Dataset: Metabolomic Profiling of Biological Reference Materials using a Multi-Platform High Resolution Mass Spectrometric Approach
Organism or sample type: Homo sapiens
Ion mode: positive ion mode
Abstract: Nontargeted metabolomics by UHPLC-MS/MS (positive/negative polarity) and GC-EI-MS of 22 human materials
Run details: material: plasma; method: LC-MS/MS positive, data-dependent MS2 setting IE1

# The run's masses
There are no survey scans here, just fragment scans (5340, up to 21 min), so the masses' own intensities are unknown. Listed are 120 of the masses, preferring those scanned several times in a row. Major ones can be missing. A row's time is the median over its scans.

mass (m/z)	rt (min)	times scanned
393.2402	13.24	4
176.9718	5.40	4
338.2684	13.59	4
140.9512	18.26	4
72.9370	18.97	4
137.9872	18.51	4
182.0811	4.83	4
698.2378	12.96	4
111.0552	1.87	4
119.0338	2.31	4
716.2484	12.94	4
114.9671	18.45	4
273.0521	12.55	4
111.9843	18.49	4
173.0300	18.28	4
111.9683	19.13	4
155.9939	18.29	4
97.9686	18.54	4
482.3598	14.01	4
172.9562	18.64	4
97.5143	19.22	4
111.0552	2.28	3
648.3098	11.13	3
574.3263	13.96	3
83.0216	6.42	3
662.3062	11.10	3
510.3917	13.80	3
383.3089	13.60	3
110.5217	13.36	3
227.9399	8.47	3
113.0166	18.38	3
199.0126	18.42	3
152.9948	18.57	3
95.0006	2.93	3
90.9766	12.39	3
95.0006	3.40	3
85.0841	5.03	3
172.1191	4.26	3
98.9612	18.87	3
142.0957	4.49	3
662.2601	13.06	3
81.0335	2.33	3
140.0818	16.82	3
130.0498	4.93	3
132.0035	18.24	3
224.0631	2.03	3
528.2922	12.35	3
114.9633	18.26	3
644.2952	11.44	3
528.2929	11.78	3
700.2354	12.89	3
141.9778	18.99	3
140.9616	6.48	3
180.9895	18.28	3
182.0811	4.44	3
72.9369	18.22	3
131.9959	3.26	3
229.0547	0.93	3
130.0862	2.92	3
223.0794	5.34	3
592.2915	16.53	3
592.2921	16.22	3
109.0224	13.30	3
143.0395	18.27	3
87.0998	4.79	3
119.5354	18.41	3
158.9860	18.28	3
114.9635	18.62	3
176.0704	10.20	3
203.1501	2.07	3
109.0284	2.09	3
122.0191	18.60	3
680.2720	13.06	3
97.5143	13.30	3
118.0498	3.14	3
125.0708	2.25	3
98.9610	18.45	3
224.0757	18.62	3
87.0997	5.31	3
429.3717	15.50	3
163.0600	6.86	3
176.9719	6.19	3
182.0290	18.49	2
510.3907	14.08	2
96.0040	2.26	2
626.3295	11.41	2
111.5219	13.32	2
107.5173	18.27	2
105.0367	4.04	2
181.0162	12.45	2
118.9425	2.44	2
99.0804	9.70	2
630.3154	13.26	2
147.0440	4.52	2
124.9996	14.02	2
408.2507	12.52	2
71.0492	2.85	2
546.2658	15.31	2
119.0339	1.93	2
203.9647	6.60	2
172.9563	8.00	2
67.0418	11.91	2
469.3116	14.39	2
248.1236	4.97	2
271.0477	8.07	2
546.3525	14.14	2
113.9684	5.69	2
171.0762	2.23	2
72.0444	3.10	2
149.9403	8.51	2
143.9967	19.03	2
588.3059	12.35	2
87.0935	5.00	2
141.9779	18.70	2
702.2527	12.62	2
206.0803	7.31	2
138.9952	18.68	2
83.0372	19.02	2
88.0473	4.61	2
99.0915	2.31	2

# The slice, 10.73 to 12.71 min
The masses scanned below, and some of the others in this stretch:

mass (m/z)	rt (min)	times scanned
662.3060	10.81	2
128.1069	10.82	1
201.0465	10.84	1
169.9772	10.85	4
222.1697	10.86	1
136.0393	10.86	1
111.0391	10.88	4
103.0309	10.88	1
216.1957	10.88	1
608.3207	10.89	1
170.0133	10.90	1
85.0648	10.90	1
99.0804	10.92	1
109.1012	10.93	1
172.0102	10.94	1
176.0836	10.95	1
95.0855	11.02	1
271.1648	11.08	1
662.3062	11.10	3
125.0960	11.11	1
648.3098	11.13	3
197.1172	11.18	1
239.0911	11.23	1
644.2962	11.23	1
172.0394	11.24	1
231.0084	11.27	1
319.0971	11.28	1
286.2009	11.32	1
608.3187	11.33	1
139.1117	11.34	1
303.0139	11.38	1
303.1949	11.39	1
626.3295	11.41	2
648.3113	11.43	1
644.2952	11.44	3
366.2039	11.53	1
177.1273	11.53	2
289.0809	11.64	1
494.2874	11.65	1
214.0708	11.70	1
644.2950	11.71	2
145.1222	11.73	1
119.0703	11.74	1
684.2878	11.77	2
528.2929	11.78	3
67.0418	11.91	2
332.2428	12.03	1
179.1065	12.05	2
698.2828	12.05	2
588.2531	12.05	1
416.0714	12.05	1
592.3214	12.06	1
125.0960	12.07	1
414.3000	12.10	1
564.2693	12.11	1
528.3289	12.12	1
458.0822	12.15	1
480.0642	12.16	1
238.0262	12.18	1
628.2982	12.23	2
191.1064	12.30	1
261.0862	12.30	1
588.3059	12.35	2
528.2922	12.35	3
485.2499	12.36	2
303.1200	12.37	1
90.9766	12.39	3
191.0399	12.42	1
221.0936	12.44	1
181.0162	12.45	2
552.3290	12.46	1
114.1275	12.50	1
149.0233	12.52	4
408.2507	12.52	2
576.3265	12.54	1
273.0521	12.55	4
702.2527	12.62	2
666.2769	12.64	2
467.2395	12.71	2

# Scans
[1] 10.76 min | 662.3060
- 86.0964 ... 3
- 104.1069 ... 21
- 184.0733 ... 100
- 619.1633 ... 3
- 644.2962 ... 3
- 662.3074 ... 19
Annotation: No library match. Tentative formulas, best first: C36H44N3O9+ 0.37. Low-mass fragments fit 104.1069 C5H14NO+. Commonly read as 104.1069 (choline), though other structures fit.

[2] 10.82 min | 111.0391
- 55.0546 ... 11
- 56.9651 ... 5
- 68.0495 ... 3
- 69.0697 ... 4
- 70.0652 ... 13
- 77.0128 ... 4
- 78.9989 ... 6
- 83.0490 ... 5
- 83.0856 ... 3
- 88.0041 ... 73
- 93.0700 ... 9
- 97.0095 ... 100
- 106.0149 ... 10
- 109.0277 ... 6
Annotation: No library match. Formula: undetermined.

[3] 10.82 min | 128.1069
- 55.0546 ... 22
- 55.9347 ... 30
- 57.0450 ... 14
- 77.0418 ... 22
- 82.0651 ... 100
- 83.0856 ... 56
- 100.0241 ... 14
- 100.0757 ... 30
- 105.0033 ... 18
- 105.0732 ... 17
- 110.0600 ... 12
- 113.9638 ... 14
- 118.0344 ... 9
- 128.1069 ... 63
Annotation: The ion is C7H14NO+. A better scan would help confirm this. (p = 0.95).
Peak assignments:
- m/z 128.1069 precursor
- m/z 100.0757 C5H10NO+ (C2H4 lost)
- m/z 83.0856 C6H11+ (CH3NO lost)
- m/z 82.0651 C5H8N+ (C2H6O lost)
- m/z 55.0546 C4H7+ (C3H7NO lost)
Chance of each structure:
- 7-Aminoheptanoic acid, NCCCCCCC(=O)O as [M+H-H2O]+: 15%
- 3-methylhex-3-enamide, CCC=C(C)CC(N)=O as [M+H]+: 5%
- Cyclohexanecarboxamide, NC(=O)C1CCCCC1 as [M+H]+: 5%
- none of these: 75%

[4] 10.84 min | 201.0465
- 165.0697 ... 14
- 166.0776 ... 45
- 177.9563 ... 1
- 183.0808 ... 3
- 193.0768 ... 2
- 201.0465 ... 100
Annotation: The ion is C13H10Cl+. (p = 1.00).
Peak assignments:
- m/z 201.0465 precursor
- m/z 166.0776 C13H10+•
- m/z 165.0697 C13H9+ (HCl lost)

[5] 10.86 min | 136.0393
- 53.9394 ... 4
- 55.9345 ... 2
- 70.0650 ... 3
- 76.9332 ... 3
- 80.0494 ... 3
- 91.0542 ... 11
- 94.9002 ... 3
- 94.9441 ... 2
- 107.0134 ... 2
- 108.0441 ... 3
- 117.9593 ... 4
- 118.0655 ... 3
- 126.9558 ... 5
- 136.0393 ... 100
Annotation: Tentative composition C7H6NO2+.

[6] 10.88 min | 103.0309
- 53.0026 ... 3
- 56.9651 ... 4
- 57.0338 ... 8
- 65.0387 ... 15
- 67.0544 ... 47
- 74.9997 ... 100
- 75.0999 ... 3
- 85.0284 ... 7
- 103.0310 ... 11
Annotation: Tentative composition C5H8Cl+. (p = 0.51).
Peak assignments:
- m/z 103.0310 precursor
- m/z 74.9997 C3H4Cl+ (C2H4 lost)
- m/z 67.0544 C5H7+ (HCl lost)
Chance of each structure for C5H7Cl [M+H]+:
- 1-chloropenta-1,3-diene, CC=CC=CCl: 16%
- chloromethylidenecyclobutane, ClC=C1CCC1: 7%
- none of these: 77%

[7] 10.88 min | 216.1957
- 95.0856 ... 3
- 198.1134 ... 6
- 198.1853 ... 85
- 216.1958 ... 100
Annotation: Likely formula C12H25NO2 ([M+H]+, ion C12H26NO2+). (p = 0.80).
Peak assignments:
- m/z 216.1958 precursor
- m/z 198.1853 C12H24NO+ (H2O lost)
- m/z 95.0856 C7H11+
Chance of each structure for C12H25NO2 [M+H]+:
- 3-hydroxydodecanamide, CCCCCCCCCC(O)CC(N)=O: 8%
- 4-hydroxy-N-methylundecanamide, CCCCCCCC(O)CCC(=O)NC: 4%
- none of these: 88%

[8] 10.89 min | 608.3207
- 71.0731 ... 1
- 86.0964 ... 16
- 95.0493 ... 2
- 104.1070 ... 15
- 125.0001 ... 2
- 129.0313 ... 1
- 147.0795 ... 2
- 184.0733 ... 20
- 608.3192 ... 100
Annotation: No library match. Tentative formulas, best first: C28H51NO11P+ 0.13. Low-mass fragments fit 104.1070 C5H14NO+, 95.0493 C6H7O+, 86.0964 C5H12N+. Commonly read as 104.1070 (choline), though other structures fit.

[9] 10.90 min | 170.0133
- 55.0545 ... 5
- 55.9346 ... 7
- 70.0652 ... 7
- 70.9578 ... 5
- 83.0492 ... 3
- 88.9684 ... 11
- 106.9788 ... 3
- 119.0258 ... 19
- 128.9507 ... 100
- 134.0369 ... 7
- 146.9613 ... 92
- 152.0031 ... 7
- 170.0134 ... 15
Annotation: Reads as iron adduct ion (FeC5H10N2O+). (p = 0.81)

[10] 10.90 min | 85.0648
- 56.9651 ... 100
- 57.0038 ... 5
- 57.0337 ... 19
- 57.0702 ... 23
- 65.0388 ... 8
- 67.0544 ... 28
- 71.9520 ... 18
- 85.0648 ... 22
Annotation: Likely formula C5H8O ([M+H]+, ion C5H9O+).

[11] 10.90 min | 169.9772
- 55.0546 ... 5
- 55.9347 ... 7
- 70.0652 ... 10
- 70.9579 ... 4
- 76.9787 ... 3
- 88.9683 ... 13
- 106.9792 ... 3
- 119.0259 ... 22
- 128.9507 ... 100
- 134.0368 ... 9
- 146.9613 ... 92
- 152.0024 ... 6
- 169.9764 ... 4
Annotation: Reads as inorganic or metal-containing ion. (p = 0.80)

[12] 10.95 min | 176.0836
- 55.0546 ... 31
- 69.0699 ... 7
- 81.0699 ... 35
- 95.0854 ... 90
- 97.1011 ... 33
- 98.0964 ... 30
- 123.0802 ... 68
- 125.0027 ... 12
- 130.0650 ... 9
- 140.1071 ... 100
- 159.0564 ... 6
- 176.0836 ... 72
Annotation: The ion is C8H15ClNO+. (p = 0.94).
Peak assignments:
- m/z 176.0836 precursor
- m/z 159.0564 C8H12ClO+ (NH3 lost)
- m/z 140.1071 C8H14NO+ (HCl lost)
- m/z 98.0964 C6H12N+ (C2H3ClO lost)
- m/z 97.1011 C7H13+ (CH2ClNO lost)
- m/z 95.0854 C7H11+ (CH4ClNO lost)
- m/z 81.0699 C6H9+ (C2H6ClNO lost)
- m/z 69.0699 C5H9+ (C3H6ClNO lost)
- m/z 55.0546 C4H7+ (C4H8ClNO lost)

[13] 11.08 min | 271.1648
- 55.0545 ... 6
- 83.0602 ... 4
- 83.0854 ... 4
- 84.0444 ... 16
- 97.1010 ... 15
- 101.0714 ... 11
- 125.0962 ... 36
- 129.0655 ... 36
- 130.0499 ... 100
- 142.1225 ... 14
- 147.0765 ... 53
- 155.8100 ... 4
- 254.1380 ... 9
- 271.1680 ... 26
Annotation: [M+H]+ of FA 8:1 amide of glutamine, C13H22N2O4; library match, given at the level the spectrum supports.
Peak assignments:
- m/z 271.1680 precursor
- m/z 254.1380 C13H20NO4+ (NH3 lost)
- m/z 147.0765 C5H11N2O3+ (C8H12O lost)
- m/z 142.1225 C8H16NO+ (C5H7NO3 lost)
- m/z 130.0499 C5H8NO3+ (C8H15NO lost)
- m/z 129.0655 C5H9N2O2+ (C8H14O2 lost)
- m/z 125.0962 C8H13O+ (C5H10N2O3 lost)
- m/z 101.0714 C4H9N2O+ (C9H14O3 lost)
- m/z 97.1010 C7H13+ (C6H10N2O4 lost)
- m/z 84.0444 C4H6NO+ (C9H17NO3 lost)
- m/z 83.0854 C6H11+ (C7H12N2O4 lost)
- m/z 83.0602 C4H7N2+ (C9H16O4 lost)
- m/z 55.0545 C4H7+

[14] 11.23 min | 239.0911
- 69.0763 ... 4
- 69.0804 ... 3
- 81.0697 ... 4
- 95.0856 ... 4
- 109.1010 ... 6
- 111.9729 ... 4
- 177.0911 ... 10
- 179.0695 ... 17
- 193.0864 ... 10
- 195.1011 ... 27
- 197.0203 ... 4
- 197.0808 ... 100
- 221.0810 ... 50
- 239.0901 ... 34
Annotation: Likely formula C12H14O5 ([M+H]+, ion C12H15O5+). (p = 0.72).
Peak assignments:
- m/z 239.0901 precursor
- m/z 221.0810 C12H13O4+ (H2O lost)
- m/z 197.0808 C10H13O4+ (C2H2O lost)
- m/z 195.1011 C11H15O3+ (CO2 lost)
- m/z 193.0864 C11H13O3+ (CH2O2 lost)
- m/z 179.0695 C10H11O3+ (C2H4O2 lost)
- m/z 177.0911 C11H13O2+ (CH2O3 lost)
- m/z 109.1010 C8H13+ (C4H2O5 lost)
- m/z 81.0697 C6H9+ (C6H6O5 lost)

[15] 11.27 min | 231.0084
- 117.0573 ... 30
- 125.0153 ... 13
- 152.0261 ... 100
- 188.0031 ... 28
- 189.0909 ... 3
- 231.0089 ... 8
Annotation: Likely formula C9H8Cl2N2O ([M+H]+, ion C9H9Cl2N2O+). (p = 0.82).
Peak assignments:
- m/z 231.0089 precursor
- m/z 188.0031 C8H8Cl2N+ (HNCO lost)
- m/z 152.0261 C8H7ClN+ (CH2ClNO lost)
- m/z 125.0153 C7H6Cl+ (C2H3ClN2O lost)
- m/z 117.0573 C8H7N+•

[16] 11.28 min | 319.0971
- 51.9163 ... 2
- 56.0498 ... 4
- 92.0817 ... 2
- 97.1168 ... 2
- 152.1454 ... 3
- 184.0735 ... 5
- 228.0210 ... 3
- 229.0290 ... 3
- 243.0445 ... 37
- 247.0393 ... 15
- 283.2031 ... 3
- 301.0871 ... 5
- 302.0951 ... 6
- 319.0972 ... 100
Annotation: Tentative composition C14H21Cl2N2O2+. (p = 0.61).
Peak assignments:
- m/z 319.0972 precursor
- m/z 302.0951 C14H20Cl2N2O+•
- m/z 301.0871 C14H19Cl2N2O+ (H2O lost)
- m/z 247.0393 C10H13Cl2N2O+ (C4H8O lost)
- m/z 243.0445 C11H13Cl2N2+ (C3H8O2 lost)
- m/z 229.0290 C10H11Cl2N2+ (C4H10O2 lost)
- m/z 56.0498 C3H6N+
Chance of each structure for C14H20Cl2N2O2 [M+H]+:
- [O-][N+]1(CCCCO)CCN(c2cccc(Cl)c2Cl)CC1 (in silico): 9%
- OCC(O)CCN1CCN(c2cccc(Cl)c2Cl)CC1 (in silico): 5%
- none of these: 86%

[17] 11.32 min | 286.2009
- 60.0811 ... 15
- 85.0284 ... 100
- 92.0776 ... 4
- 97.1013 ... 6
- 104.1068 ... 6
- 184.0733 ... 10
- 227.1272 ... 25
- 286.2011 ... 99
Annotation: Fragments are those of a acylcarnitine. Mass fits CAR 8:1, C15H27NO4, as [M+H]+. The chain is known only by its carbons and double bonds.
Peak assignments:
- m/z 286.2011 precursor
- m/z 227.1272 C12H19O4+ (C3H9N lost)
- m/z 104.1068 C5H14NO+ (C10H14O3 lost)
- m/z 97.1013 C7H13+ (C8H15NO4 lost)
- m/z 85.0284 C4H5O2+
- m/z 60.0811 C3H10N+

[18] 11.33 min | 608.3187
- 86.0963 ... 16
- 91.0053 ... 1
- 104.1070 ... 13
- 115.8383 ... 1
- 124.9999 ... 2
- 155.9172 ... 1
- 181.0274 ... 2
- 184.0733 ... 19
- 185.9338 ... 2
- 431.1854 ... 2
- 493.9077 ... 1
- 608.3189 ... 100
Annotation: The ion is C28H51NO11P+. This ion alone may not settle the call. (p = 0.93).
Peak assignments:
- m/z 608.3189 precursor
- m/z 184.0733 C5H15NO4P+
- m/z 124.9999 C2H6O4P+
- m/z 104.1070 C5H14NO+
- m/z 86.0963 C5H12N+

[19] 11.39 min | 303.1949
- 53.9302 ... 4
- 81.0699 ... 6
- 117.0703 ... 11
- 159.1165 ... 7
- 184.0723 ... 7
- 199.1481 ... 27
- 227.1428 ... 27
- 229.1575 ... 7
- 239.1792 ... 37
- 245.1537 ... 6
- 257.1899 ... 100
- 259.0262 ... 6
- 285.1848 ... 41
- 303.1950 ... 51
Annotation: The ion is C19H27O3+. (p = 1.00).
Peak assignments:
- m/z 303.1950 precursor
- m/z 285.1848 C19H25O2+ (H2O lost)
- m/z 257.1899 C18H25O+ (CH2O2 lost)
- m/z 245.1537 C16H21O2+ (C3H6O lost)
- m/z 239.1792 C18H23+ (CH2O2 + H2O lost)
- m/z 227.1428 C16H19O+ (C3H8O2 lost)
- m/z 199.1481 C15H19+ (C4H8O3 lost)
- m/z 159.1165 C12H15+ (C7H12O3 lost)
- m/z 117.0703 C9H9+ (C10H18O3 lost)
- m/z 81.0699 C6H9+

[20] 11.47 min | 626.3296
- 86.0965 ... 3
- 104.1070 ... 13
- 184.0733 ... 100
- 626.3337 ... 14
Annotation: The ion is C28H53NO12P+. (p = 0.96).
Peak assignments:
- m/z 626.3337 precursor
- m/z 184.0733 C5H15NO4P+
- m/z 104.1070 C5H14NO+

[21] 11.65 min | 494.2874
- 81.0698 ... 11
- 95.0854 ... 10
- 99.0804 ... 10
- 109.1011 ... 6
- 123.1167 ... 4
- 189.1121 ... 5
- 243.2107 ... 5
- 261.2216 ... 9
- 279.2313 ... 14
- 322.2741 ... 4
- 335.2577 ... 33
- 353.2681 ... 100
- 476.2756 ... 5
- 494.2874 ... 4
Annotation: The ion is C23H45NO8P+. (p = 0.99).
Peak assignments:
- m/z 494.2874 precursor
- m/z 476.2756 C23H43NO7P+ (H2O lost)
- m/z 353.2681 C21H37O4+ (C2H8NO4P lost)
- m/z 335.2577 C21H35O3+
- m/z 322.2741 C20H36NO2+ (C3H9O6P lost)
- m/z 279.2313 C18H31O2+
- m/z 261.2216 C18H29O+
- m/z 243.2107 C18H27+
- m/z 189.1121 C9H17O4+
- m/z 123.1167 C9H15+
- m/z 109.1011 C8H13+
- m/z 99.0804 C6H11O+
- m/z 95.0854 C7H11+
- m/z 81.0698 C6H9+

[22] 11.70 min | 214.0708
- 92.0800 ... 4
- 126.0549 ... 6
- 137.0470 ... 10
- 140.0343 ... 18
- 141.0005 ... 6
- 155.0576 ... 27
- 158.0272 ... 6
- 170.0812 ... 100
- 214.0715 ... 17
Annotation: Likely formula C9H11NO5 ([M+H]+, ion C9H12NO5+). (p = 0.94).
Peak assignments:
- m/z 214.0715 precursor
- m/z 170.0812 C8H12NO3+ (CO2 lost)
- m/z 155.0576 C7H9NO3+•
- m/z 140.0343 C6H6NO3+ (C3H6O2 lost)
- m/z 126.0549 C6H8NO2+ (C3H4O3 lost)

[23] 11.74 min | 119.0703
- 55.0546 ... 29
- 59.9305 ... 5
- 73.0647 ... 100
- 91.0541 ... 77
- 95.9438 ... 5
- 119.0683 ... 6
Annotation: Likely formula C5H10O3 ([M+H]+, ion C5H11O3+). (p = 0.98).
Peak assignments:
- m/z 73.0647 C4H9O+ (CH2O2 lost)
- m/z 55.0546 C4H7+ (CH2O2 + H2O lost)
Chance of each structure for C5H10O3 [M+H]+:
- 2-Hydroxy-3-methylbutyric acid, CC(C)C(O)C(=O)O: 36%
- CCCC(O)C(=O)O: 15%
- 2-hydroxy-2-methylbutyric acid, CCC(C)(O)C(=O)O: 8%
- 3-hydroxy-2,2-dimethylpropanoic acid, CC(C)(CO)C(=O)O: 4%
- none of these: 37%

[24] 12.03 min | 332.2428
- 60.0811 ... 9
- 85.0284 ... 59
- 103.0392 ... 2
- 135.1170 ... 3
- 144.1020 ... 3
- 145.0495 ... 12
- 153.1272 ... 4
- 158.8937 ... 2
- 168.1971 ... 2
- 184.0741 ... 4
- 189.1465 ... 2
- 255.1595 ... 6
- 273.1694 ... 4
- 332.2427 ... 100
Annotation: Lipid: CAR 10:0;O (C17H33NO5, [M+H]+).
Peak assignments:
- m/z 332.2427 precursor
- m/z 273.1694 C14H25O5+ (C3H9N lost)
- m/z 255.1595 C14H23O4+
- m/z 153.1272 C10H17O+ (C7H17NO4 lost)
- m/z 145.0495 C6H9O4+ (C11H25NO lost)
- m/z 144.1020 C7H14NO2+ (C10H20O3 lost)
- m/z 135.1170 C10H15+
- m/z 85.0284 C4H5O2+
- m/z 60.0811 C3H10N+

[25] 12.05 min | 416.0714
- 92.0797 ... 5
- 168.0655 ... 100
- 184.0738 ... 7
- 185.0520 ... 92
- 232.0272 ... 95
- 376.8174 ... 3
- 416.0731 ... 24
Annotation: [M+H]+ of C16H15F2N3O6S; best candidate, uncertain: COc1cc[n+]([O-])c(CS(=O)(=O)c2nc3ccc(OC(F)F)cc3[nH]2)c1OC. (p = 0.65).
Peak assignments:
- m/z 416.0731 precursor
- m/z 232.0272 C8H10NO5S+ (C8H6F2N2O lost)
- m/z 185.0520 C8H7F2N2O+
Chance of each structure for C16H15F2N3O6S [M+H]+:
- COc1cc[n+]([O-])c(CS(=O)(=O)c2nc3ccc(OC(F)F)cc3[nH]2)c1OC: 65%
- none of these: 35%

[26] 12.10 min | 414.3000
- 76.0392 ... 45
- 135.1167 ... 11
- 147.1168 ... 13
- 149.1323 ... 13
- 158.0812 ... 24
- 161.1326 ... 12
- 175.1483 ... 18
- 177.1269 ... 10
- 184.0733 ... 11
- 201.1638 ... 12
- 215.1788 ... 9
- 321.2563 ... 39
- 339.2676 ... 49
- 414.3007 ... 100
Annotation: Glycoursodeoxycholic acid, CC(CCC(=O)NCC(=O)O)C1CCC2C3C(O)CC4CC(O)CCC4(C)C3CCC12C or a close isomer (C26H43NO5, [M+H-2H2O]+). (p = 0.96). Likely class: Steroids and steroid derivatives.
Peak assignments:
- m/z 414.3007 precursor
- m/z 339.2676 C24H35O+ (C2H5NO2 lost)
- m/z 215.1788 C16H23+ (C10H17NO3 lost)
- m/z 201.1638 C15H21+
- m/z 177.1269 C12H17O+
- m/z 175.1483 C13H19+
- m/z 161.1326 C12H17+
- m/z 158.0812 C7H12NO3+
- m/z 149.1323 C11H17+
- m/z 147.1168 C11H15+
- m/z 135.1167 C10H15+
- m/z 76.0392 C2H6NO2+
Chance of each structure for C26H43NO5 [M+H-2H2O]+:
- Glycoursodeoxycholic acid, CC(CCC(=O)NCC(=O)O)C1CCC2C3C(O)CC4CC(O)CCC4(C)C3CCC12C: 39%
- glycodeoxycholic acid, CC(CCC(=O)NCC(=O)O)C1CCC2C3CCC4CC(O)CCC4(C)C3CC(O)C12C: 3%
- Glycohyodeoxycholic acid, CC(CCC(=O)NCC(=O)O)C1CCC2C3CC(O)C4CC(O)CCC4(C)C3CCC12C: 3%
- none of these: 55%

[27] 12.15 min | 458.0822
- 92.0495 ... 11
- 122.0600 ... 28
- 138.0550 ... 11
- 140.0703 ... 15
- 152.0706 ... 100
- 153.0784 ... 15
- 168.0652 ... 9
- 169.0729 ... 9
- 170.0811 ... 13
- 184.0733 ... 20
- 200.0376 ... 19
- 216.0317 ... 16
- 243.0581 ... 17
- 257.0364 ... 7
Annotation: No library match. Formula: undetermined. Low-mass fragments fit 170.0811 C8H12NO3+, 168.0652 C8H10NO3+, 152.0706 C8H10NO2+, 140.0703 C7H10NO2+, 138.0550 C7H8NO2+, 122.0600 C7H8NO+, 92.0495 C6H6N+.

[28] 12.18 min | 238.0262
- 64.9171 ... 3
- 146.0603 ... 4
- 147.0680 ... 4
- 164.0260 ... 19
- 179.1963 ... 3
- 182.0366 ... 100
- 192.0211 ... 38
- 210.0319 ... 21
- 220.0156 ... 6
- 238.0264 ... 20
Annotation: Likely formula C11H8ClNO3 ([M+H]+, ion C11H9ClNO3+). (p = 0.92).
Peak assignments:
- m/z 238.0264 precursor
- m/z 220.0156 C11H7ClNO2+ (H2O lost)
- m/z 210.0319 C10H9ClNO2+ (CO lost)
- m/z 192.0211 C10H7ClNO+ (CH2O2 lost)
- m/z 182.0366 C9H9ClNO+ (C2O2 lost)
- m/z 164.0260 C9H7ClN+ (C2H2O3 lost)

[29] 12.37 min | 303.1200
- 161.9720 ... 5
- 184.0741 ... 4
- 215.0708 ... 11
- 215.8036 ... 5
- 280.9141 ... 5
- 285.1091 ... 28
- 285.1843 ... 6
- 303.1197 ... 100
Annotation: The ion is C15H20NaO5+. (p = 0.96).
Peak assignments:
- m/z 303.1197 precursor
- m/z 285.1091 C15H18NaO4+ (H2O lost)
- m/z 215.0708 C13H11O3+

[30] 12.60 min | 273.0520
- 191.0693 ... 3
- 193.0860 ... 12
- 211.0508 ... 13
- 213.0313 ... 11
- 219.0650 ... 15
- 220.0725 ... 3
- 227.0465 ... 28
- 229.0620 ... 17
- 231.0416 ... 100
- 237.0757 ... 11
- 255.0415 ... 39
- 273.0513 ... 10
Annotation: The ion is C12H14ClO5+. (p = 0.94).
Peak assignments:
- m/z 273.0513 precursor
- m/z 255.0415 C12H12ClO4+ (H2O lost)
- m/z 237.0757 C12H13O5+ (HCl lost)
- m/z 231.0416 C10H12ClO4+ (C2H2O lost)
- m/z 229.0620 C11H14ClO3+ (CO2 lost)
- m/z 227.0465 C11H12ClO3+ (CH2O2 lost)
- m/z 219.0650 C12H11O4+
- m/z 213.0313 C10H10ClO3+ (C2H4O2 lost)
- m/z 193.0860 C11H13O3+ (CHClO2 lost)

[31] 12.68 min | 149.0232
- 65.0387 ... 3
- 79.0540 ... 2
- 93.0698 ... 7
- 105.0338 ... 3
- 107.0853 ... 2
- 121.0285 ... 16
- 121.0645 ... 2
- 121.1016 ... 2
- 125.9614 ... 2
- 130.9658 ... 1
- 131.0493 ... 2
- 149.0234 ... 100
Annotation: The ion is C8H5O3+. (p = 1.00).
Peak assignments:
- m/z 149.0234 precursor
- m/z 121.0285 C7H5O2+ (CO lost)
- m/z 105.0338 C7H5O+ (CO2 lost)
- m/z 65.0387 C5H5+ (C3O3 lost)

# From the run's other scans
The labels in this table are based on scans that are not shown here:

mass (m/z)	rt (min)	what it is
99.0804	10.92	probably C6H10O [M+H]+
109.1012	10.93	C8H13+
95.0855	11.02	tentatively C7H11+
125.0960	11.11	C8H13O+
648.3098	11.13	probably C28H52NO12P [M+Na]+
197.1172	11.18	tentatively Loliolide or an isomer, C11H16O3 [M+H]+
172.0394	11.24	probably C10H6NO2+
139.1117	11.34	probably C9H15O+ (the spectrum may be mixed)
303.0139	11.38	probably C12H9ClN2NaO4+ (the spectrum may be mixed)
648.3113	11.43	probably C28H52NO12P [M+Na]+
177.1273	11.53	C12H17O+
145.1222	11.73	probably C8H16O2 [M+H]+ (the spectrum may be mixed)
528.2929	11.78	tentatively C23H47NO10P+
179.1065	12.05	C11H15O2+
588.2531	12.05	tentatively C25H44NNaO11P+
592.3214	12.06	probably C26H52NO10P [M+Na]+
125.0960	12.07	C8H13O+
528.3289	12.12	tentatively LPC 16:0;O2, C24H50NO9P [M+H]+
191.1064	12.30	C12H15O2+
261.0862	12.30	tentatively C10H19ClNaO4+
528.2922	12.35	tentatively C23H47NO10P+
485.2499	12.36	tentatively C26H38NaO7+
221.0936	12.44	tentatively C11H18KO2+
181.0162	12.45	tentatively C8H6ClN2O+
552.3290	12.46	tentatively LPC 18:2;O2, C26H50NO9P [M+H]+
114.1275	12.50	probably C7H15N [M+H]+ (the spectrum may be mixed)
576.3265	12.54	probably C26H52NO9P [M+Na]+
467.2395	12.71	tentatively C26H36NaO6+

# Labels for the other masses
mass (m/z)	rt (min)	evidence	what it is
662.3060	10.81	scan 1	no label
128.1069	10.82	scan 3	probably C7H14NO+
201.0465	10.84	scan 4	C13H10Cl+
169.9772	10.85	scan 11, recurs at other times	probably an inorganic or metal-containing ion (perhaps background, or a peak's tail)
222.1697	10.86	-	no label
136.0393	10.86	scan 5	tentatively C7H6NO2+
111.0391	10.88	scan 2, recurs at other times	no label (perhaps background, or a peak's tail)
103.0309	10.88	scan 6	tentatively C5H8Cl+
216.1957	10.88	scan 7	probably C12H25NO2 [M+H]+
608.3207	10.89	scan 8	no label
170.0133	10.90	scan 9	probably an iron adduct ion
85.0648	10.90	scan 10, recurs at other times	probably C5H8O [M+H]+ (perhaps background, or a peak's tail)
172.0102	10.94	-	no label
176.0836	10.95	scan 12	C8H15ClNO+
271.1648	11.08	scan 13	putatively FA 8:1 amide of glutamine, C13H22N2O4 [M+H]+
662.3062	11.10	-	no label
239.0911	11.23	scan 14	probably C12H14O5 [M+H]+
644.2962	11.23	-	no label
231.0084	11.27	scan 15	probably C9H8Cl2N2O [M+H]+
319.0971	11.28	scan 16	tentatively C14H21Cl2N2O2+
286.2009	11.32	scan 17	CAR 8:1, C15H27NO4 [M+H]+
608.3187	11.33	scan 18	probably C28H51NO11P+
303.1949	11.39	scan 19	C19H27O3+
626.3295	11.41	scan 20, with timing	probably [M+H]+ of the molecule that gives 648.3113 (C28H52NO12P)
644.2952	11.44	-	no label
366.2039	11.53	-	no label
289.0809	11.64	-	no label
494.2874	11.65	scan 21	C23H45NO8P+
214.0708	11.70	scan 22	probably C9H11NO5 [M+H]+
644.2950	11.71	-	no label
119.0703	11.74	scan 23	probably C5H10O3 [M+H]+
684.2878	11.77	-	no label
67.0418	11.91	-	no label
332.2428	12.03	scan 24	CAR 10:0;O, C17H33NO5 [M+H]+
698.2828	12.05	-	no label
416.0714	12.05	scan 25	tentatively COc1cc[n+]([O-])c(CS(=O)(=O)c2nc3ccc(OC(F)F)cc3[nH]2)c1OC, C16H15F2N3O6S [M+H]+
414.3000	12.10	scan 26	Glycoursodeoxycholic acid or an isomer, C26H43NO5 [M+H-2H2O]+
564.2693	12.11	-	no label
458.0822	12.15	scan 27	no label
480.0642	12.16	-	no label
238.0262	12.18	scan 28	probably C11H8ClNO3 [M+H]+
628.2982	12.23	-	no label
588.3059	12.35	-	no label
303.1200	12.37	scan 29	C15H20NaO5+
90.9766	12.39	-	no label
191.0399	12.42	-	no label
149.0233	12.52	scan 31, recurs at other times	C8H5O3+ (perhaps background, or a peak's tail)
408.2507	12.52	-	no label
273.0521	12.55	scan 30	C12H14ClO5+
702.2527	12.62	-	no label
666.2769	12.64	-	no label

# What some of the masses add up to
- At 11.43 min, 2 masses probably come from one molecule, C28H52NO12P: 648.3113 [M+Na]+ and 626.3295 [M+H]+.